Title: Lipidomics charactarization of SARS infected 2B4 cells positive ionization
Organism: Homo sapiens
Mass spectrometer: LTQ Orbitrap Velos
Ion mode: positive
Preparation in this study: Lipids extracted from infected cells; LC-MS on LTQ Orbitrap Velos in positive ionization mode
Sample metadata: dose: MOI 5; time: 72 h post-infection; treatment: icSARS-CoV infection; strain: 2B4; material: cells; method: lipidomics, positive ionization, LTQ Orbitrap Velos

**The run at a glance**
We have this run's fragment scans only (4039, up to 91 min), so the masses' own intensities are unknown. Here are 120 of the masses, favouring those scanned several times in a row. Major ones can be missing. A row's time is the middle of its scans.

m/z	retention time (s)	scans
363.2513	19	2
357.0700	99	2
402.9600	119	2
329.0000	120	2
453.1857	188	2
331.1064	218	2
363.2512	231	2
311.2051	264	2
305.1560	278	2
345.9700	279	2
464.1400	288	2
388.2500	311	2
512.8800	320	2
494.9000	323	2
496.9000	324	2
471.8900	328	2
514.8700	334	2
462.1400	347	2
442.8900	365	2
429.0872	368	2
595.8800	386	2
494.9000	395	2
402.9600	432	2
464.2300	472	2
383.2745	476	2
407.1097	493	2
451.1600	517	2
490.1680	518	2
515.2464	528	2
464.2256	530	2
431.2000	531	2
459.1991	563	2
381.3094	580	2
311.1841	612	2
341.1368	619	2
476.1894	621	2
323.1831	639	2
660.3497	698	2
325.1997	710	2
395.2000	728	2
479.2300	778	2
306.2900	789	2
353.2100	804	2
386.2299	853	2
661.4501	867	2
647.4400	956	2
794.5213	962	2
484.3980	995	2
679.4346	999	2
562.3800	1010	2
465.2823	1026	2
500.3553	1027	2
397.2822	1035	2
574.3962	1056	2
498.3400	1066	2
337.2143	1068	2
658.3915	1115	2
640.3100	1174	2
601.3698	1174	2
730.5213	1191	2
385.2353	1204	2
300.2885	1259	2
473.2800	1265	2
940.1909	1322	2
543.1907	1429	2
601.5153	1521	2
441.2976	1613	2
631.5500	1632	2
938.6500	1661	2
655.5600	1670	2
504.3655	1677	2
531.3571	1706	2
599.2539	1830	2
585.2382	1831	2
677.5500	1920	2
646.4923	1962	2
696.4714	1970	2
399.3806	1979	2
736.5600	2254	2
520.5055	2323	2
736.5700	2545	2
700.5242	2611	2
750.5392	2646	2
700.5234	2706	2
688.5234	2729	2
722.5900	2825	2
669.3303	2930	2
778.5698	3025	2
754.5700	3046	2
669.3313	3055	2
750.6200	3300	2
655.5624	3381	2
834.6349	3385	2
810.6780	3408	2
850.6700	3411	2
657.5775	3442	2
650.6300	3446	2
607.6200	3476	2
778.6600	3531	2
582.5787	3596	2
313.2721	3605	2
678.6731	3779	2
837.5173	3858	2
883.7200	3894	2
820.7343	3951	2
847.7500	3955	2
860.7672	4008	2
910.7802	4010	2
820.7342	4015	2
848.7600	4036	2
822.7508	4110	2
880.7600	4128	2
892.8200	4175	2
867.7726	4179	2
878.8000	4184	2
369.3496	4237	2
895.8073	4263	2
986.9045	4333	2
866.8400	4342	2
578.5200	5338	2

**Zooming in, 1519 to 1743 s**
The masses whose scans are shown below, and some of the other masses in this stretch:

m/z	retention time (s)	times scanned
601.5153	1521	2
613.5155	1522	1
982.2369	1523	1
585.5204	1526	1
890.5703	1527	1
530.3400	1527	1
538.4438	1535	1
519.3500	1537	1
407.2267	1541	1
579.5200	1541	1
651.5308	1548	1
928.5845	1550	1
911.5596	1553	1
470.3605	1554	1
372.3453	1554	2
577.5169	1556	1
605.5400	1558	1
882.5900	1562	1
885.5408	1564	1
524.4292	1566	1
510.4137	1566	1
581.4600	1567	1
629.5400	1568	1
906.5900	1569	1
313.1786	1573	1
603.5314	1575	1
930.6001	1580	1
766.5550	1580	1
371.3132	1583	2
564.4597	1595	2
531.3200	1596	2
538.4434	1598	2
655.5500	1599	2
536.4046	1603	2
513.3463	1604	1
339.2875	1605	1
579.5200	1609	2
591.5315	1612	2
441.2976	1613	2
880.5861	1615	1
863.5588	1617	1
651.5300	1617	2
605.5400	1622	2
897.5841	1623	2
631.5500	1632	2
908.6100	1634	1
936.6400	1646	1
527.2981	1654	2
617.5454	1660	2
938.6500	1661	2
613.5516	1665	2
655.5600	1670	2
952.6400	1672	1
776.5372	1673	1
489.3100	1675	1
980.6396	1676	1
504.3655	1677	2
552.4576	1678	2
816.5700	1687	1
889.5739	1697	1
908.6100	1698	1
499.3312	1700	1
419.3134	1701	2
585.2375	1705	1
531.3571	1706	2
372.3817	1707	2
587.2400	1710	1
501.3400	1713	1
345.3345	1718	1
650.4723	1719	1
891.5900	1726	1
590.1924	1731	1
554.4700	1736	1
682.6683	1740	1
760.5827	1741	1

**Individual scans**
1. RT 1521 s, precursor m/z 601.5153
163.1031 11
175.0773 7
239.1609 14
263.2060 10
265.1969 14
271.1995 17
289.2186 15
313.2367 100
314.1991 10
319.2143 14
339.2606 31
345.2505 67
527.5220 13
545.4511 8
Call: Ion formula C39H69O4+; adduct and structure open. A better scan would help confirm this.

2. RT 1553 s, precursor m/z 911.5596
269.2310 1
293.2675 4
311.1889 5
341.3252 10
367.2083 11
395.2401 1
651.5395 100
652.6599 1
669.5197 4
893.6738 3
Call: Likely the lipid PI 40:6 (C49H83O13P, [M+H]+).
Peak formulas, by exact mass: 651.5395: C36H75O9+

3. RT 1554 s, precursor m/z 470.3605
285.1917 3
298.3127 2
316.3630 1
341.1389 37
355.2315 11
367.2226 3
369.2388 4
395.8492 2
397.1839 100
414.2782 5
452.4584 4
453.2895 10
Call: Ion formula C30H48NO3+; adduct and structure open. A better scan would help confirm this. Much of the strong signal is not assigned to this ion.

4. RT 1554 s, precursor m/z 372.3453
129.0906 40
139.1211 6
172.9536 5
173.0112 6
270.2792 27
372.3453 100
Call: Ion formula C22H46NO3+; adduct and structure open.

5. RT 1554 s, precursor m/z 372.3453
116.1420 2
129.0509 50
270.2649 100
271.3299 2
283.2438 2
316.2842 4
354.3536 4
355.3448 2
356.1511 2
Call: Tentative composition C22H46NO3+. A better scan would help confirm this. Much of the strong signal is not assigned to this ion.

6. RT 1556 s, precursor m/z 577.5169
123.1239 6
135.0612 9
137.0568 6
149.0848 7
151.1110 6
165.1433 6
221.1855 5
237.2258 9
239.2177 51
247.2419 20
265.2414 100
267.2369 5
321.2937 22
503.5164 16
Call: Tentative composition C37H69O4+. A better scan would help confirm this.

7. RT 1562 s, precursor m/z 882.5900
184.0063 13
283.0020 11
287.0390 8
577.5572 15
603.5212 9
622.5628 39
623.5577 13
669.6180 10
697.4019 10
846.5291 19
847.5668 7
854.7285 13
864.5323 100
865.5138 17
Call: Tentative composition C45H87NO13P+. What was isolated is the M+2 isotope of that ion.

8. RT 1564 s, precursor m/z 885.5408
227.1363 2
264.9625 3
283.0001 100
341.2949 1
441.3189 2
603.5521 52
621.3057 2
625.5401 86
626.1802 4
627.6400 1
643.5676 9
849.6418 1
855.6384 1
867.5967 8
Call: Tentative composition C45H83NaO13P+. Another ion of the same compound would help confirm this.
Peak formulas, by exact mass: 603.5521: C36H75O6+

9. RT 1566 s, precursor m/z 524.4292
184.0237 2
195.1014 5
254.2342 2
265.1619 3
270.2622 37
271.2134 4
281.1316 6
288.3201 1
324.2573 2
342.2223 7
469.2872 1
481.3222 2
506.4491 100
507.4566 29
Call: Tentative composition C31H58NO5+. A better scan would help confirm this. Much of the strong signal is not assigned to this ion.

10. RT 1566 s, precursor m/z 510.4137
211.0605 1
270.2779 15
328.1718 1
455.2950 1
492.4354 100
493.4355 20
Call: Tentative composition C30H56NO5+. A better scan would help confirm this. Much of the strong signal is not assigned to this ion.

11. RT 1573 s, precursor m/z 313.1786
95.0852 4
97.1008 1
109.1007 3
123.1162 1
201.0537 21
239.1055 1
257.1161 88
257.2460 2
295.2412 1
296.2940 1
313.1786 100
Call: Ion formula C20H25O3+; adduct and structure open.
Peak formulas, by exact mass: 95.0852: C7H11+; 201.0537: C12H9O3+ (C8H16 lost); 257.1161: C16H17O3+ (C4H8 lost); 313.1786: precursor

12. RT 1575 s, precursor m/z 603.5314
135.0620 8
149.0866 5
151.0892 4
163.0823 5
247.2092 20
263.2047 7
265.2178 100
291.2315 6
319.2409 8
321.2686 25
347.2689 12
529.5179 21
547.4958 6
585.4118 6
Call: Tentative composition C39H71O4+.

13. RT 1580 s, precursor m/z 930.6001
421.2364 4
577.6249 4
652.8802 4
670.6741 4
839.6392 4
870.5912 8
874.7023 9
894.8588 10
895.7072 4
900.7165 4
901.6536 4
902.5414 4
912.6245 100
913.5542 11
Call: Tentative composition C49H89NO13P+. Another ion of the same compound would help confirm this. Much of the strong signal is not assigned to this ion.

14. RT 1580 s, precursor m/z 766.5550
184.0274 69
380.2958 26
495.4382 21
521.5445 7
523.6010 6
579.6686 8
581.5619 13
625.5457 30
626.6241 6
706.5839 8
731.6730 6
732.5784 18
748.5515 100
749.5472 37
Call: Tentative composition C40H81NO10P+. A better scan would help confirm this.

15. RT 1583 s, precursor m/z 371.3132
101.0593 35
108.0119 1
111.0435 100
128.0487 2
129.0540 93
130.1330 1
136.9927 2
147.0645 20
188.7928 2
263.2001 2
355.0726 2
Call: Likely Di(2-ethylhexyl) adipate, CCCCC(CC)COC(=O)CCCCC(=O)OCC(CC)CCCC (C22H42O4, [M+H]+). Likely class: Fatty Acyls.
Peak formulas, by exact mass: 101.0593: C5H9O2+; 111.0435: C6H7O2+; 129.0540: C6H9O3+; 147.0645: C6H11O4+
Candidates for C22H42O4 [M+H]+, with the chance of each: Di(2-ethylhexyl) adipate, CCCCC(CC)COC(=O)CCCCC(=O)OCC(CC)CCCC: 0.76; Dioctyl adipate, CCCCCCCCOC(=O)CCCCC(=O)OCCCCCCCC: 0.07; something else: 0.17

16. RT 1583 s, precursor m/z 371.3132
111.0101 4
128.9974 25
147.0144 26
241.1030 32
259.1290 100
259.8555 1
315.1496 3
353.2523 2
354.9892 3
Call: Ion formula C22H43O4+; adduct and structure open. A better scan would help confirm this. Much of the strong signal is not assigned to this ion.

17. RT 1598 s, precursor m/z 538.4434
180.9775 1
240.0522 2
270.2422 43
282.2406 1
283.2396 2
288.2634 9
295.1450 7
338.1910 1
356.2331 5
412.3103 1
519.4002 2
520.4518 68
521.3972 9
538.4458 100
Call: Tentative composition C32H60NO5+. A better scan would help confirm this.

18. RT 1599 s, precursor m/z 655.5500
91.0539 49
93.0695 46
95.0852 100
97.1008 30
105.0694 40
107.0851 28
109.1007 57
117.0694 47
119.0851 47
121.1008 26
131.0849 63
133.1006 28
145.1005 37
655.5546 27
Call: Fragments with one fitting formula: 145.1005 C11H13+, 133.1006 C10H13+, 131.0849 C10H11+, 121.1008 C9H13+, 119.0851 C9H11+, 117.0694 C9H9+, 109.1007 C8H13+, 107.0851 C8H11+, 105.0694 C8H9+, 97.1008 C7H13+, 95.0852 C7H11+, 93.0695 C7H9+, 91.0539 C7H7+. Ranked ion formulas (unconfirmed): C39H75O7+ 0.20.

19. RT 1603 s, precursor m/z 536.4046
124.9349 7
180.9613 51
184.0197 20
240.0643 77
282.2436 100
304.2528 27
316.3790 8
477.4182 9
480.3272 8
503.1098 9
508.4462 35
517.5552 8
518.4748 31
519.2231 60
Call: Ion formula C28H59NO6P+; adduct and structure open. A better scan would help confirm this.

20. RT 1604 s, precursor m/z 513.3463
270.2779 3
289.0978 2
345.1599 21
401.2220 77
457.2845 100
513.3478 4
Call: Tentative composition C32H50O3P+.
Peak formulas, by exact mass: 345.1599: C20H26O3P+ (C12H24 lost); 401.2220: C24H34O3P+ (C8H16 lost); 457.2845: C28H42O3P+ (C4H8 lost); 513.3478: precursor
Candidates for C32H49O3P [M+H]+, with the chance of each: CC(C)COp1oc2c(C(C)(C)C)cc(C(C)(C)C)cc2c2cc(C(C)(C)C)cc(C(C)(C)C)c2o1: 0.12; CCCCOp1oc2c(C(C)(C)C)cc(C(C)(C)C)cc2c2cc(C(C)(C)C)cc(C(C)(C)C)c2o1 (in silico): 0.08; CC(C)COp1oc2c(CC(C)C)cc(CC(C)C)cc2c2cc(CC(C)C)cc(CC(C)C)c2o1: 0.04; something else: 0.76

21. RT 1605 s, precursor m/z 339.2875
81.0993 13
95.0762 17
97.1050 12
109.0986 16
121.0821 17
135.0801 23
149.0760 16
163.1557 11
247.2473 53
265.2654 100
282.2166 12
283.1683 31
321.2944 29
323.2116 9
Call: Ion formula C21H39O3+; adduct and structure open. A better scan would help confirm this. Much of the strong signal is not assigned to this ion.

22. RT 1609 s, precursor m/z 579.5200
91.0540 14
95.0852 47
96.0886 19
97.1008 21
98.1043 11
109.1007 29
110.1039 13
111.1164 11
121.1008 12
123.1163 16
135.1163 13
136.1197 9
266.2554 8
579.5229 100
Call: Fragments with one fitting formula: 135.1163 C10H15+, 123.1163 C9H15+, 121.1008 C9H13+, 111.1164 C8H15+, 109.1007 C8H13+, 97.1008 C7H13+, 95.0852 C7H11+, 91.0540 C7H7+.

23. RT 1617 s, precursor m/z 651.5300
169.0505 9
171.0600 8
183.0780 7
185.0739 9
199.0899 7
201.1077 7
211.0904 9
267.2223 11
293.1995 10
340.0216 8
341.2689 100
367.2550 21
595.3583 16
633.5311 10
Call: Ion formula C43H71O4+; adduct and structure open. A better scan would help confirm this.

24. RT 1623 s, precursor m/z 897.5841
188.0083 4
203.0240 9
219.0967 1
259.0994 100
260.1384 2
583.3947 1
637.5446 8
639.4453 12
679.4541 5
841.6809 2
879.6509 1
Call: Tentative composition C49H86O12P+. Another ion of the same compound would help confirm this. Much of the strong signal is not assigned to this ion.

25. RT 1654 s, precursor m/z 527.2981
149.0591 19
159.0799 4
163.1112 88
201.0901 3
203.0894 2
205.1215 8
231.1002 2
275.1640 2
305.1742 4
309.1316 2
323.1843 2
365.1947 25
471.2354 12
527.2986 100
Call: Likely formula C31H42O7 ([M+H]+, ion C31H43O7+).
Peak formulas, by exact mass: 149.0591: C9H9O2+; 159.0799: C11H11O+; 163.1112: C11H15O+; 205.1215: C13H17O2+; 305.1742: C18H25O4+; 365.1947: C20H29O6+ (C11H14O lost); 471.2354: C27H35O7+ (C4H8 lost); 527.2986: precursor
Candidates, with the chance of each: CC(C)(C)c1cc(CCC(=O)OCC2(COC(=O)CCc3ccc(O)c(C(C)(C)C)c3)COC2)ccc1O as [M+H]+ (in silico): 0.17; CC(C)(C)c1cc(CCC(=O)OCC(CO)(CO)COC(=O)CCc2ccc(O)c(C(C)(C)C)c2)ccc1O as [M+H-H2O]+: 0.10; something else: 0.73

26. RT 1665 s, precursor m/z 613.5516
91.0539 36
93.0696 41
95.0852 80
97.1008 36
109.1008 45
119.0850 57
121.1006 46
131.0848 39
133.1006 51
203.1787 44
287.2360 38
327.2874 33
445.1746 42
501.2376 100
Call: Tentative composition C41H73O3+.
Peak formulas, by exact mass: 91.0539: C7H7+; 93.0696: C7H9+; 95.0852: C7H11+; 97.1008: C7H13+; 109.1008: C8H13+; 119.0850: C9H11+; 121.1006: C9H13+; 131.0848: C10H11+; 133.1006: C10H13+; 203.1787: C15H23+; 287.2360: C20H31O+; 327.2874: C20H39O3+
Candidates for C41H72O3 [M+H]+, with the chance of each: CCCCCC=CCC=CCC=CCC=CCCCC(=O)OC(=O)CCCCCCCCCCCCCCCCCCCC (in silico): 0.09; CCCCCC=CCC=CCC=CCC=CCCCC(=O)OCC(=O)CCCCCCCCCCCCCCCCCCC (in silico): 0.03; CCCCCC=CCC=CCC=CCC=CCCCC(=O)OCCCCCCCCCCCCCCCCCCCCC=O (in silico): 0.03; something else: 0.85

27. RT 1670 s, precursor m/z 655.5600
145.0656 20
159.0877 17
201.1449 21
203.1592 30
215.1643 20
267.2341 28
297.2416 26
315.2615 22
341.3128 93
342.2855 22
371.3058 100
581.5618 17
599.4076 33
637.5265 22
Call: Ion formula C43H75O4+; adduct and structure open. A better scan would help confirm this. Much of the strong signal is not assigned to this ion.

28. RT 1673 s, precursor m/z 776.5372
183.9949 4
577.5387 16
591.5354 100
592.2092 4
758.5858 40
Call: phosphatidylserine; PS 35:1; C41H78NO10P; [M+H]+.

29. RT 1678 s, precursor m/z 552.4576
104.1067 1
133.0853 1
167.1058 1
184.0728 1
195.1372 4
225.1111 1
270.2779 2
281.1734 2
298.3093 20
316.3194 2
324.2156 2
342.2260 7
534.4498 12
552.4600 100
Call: Best formula C33H61NO5 as [M+H]+; not identified further.
Peak formulas, by exact mass: 195.1372: C12H19O2+; 225.1111: C12H17O4+; 270.2779: C17H36NO+; 281.1734: C16H25O4+; 298.3093: C19H40NO+; 316.3194: C19H42NO2+; 324.2156: C18H30NO4+; 342.2260: C18H32NO5+; 534.4498: C33H60NO4+ (H2O lost); 552.4600: precursor

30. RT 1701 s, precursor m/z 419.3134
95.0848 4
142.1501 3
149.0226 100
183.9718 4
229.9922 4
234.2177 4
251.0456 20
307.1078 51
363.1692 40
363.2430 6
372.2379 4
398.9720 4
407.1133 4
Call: Likely formula C26H42O4 ([M+H]+, ion C26H43O4+). Much of the strong signal is not assigned to this ion.

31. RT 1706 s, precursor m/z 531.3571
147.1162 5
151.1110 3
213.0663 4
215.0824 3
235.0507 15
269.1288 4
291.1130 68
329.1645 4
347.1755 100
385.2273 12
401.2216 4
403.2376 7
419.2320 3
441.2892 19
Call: Likely formula C32H51O4P ([M+H]+, ion C32H52O4P+). Likely class: Benzene and substituted derivatives.
Peak formulas, by exact mass: 147.1162: C11H15+; 235.0507: C12H12O3P+; 291.1130: C16H20O3P+; 347.1755: C20H28O3P+ (C12H24O lost); 401.2216: C24H34O3P+ (C8H18O lost); 403.2376: C24H36O3P+ (C8H16O lost)
Candidates for C32H51O4P [M+H]+, with the chance of each: CC(C)(C)c1ccc(OP(OCCCCO)Oc2ccc(C(C)(C)C)cc2C(C)(C)C)c(C(C)(C)C)c1 (in silico): 0.15; something else: 0.85

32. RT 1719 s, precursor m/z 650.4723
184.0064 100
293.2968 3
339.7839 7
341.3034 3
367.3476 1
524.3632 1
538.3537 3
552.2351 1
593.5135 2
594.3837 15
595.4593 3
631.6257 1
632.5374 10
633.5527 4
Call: Tentative composition C34H69NO8P+.

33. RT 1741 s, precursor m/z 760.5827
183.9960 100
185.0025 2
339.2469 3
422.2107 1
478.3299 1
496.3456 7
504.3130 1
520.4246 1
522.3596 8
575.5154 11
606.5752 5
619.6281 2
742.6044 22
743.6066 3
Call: Tentative composition C42H83NO8P+. A better scan would help confirm this.

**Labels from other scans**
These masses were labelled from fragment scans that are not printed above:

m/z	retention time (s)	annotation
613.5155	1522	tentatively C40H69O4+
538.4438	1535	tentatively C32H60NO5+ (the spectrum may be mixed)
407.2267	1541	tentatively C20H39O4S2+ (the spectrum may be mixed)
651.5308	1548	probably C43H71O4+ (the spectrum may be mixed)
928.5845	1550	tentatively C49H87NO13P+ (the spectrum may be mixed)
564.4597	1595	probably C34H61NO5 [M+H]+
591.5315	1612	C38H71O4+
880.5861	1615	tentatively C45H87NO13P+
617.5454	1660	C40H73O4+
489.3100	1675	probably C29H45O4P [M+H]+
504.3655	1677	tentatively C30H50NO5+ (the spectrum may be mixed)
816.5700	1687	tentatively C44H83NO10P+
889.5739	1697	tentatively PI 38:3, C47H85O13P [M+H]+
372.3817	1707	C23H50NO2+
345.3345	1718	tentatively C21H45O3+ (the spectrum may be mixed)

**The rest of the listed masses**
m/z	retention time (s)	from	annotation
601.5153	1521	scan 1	probably C39H69O4+
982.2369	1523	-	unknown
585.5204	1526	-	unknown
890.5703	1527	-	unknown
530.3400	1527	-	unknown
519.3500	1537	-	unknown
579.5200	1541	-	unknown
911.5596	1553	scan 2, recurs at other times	likely PI 40:6, C49H83O13P [M+H]+ (perhaps background, or a peak's tail)
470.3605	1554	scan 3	probably C30H48NO3+ (the spectrum may be mixed)
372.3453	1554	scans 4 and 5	probably C22H46NO3+
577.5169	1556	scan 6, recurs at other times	tentatively C37H69O4+ (perhaps background, or a peak's tail)
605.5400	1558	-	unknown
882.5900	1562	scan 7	perhaps an isotope peak of C45H87NO13P+
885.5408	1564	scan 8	tentatively C45H83NaO13P+
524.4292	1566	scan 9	tentatively C31H58NO5+ (the spectrum may be mixed)
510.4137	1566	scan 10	tentatively C30H56NO5+ (the spectrum may be mixed)
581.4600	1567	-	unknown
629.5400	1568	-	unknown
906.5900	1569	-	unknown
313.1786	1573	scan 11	C20H25O3+
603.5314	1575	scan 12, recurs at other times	tentatively C39H71O4+ (perhaps background, or a peak's tail)
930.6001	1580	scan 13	tentatively C49H89NO13P+ (the spectrum may be mixed)
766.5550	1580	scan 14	tentatively C40H81NO10P+
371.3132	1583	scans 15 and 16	likely Di(2-ethylhexyl) adipate, C22H42O4 [M+H]+, usually a lab contaminant
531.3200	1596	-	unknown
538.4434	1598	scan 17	tentatively C32H60NO5+
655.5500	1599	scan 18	unknown
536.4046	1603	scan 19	probably C28H59NO6P+
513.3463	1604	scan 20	tentatively C32H50O3P+
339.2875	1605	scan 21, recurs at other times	probably C21H39O3+ (the spectrum may be mixed) (perhaps background, or a peak's tail)
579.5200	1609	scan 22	unknown
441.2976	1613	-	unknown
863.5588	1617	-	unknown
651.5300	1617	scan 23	probably C43H71O4+
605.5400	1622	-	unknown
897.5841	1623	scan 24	tentatively C49H86O12P+ (the spectrum may be mixed)
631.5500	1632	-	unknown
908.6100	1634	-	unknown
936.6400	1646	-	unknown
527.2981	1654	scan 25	probably C31H42O7 [M+H]+
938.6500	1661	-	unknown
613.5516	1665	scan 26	tentatively C41H73O3+
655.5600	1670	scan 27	probably C43H75O4+ (the spectrum may be mixed)
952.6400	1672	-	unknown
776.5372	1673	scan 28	PS 35:1, C41H78NO10P [M+H]+
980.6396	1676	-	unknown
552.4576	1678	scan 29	probably C33H61NO5 [M+H]+
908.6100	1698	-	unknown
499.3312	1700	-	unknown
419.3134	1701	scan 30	probably C26H42O4 [M+H]+ (the spectrum may be mixed)
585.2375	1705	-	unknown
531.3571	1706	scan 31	probably C32H51O4P [M+H]+
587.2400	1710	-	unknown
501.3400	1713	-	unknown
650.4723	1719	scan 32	tentatively C34H69NO8P+
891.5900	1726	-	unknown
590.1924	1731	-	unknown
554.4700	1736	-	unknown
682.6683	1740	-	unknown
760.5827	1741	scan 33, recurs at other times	tentatively C42H83NO8P+ (perhaps background, or a peak's tail)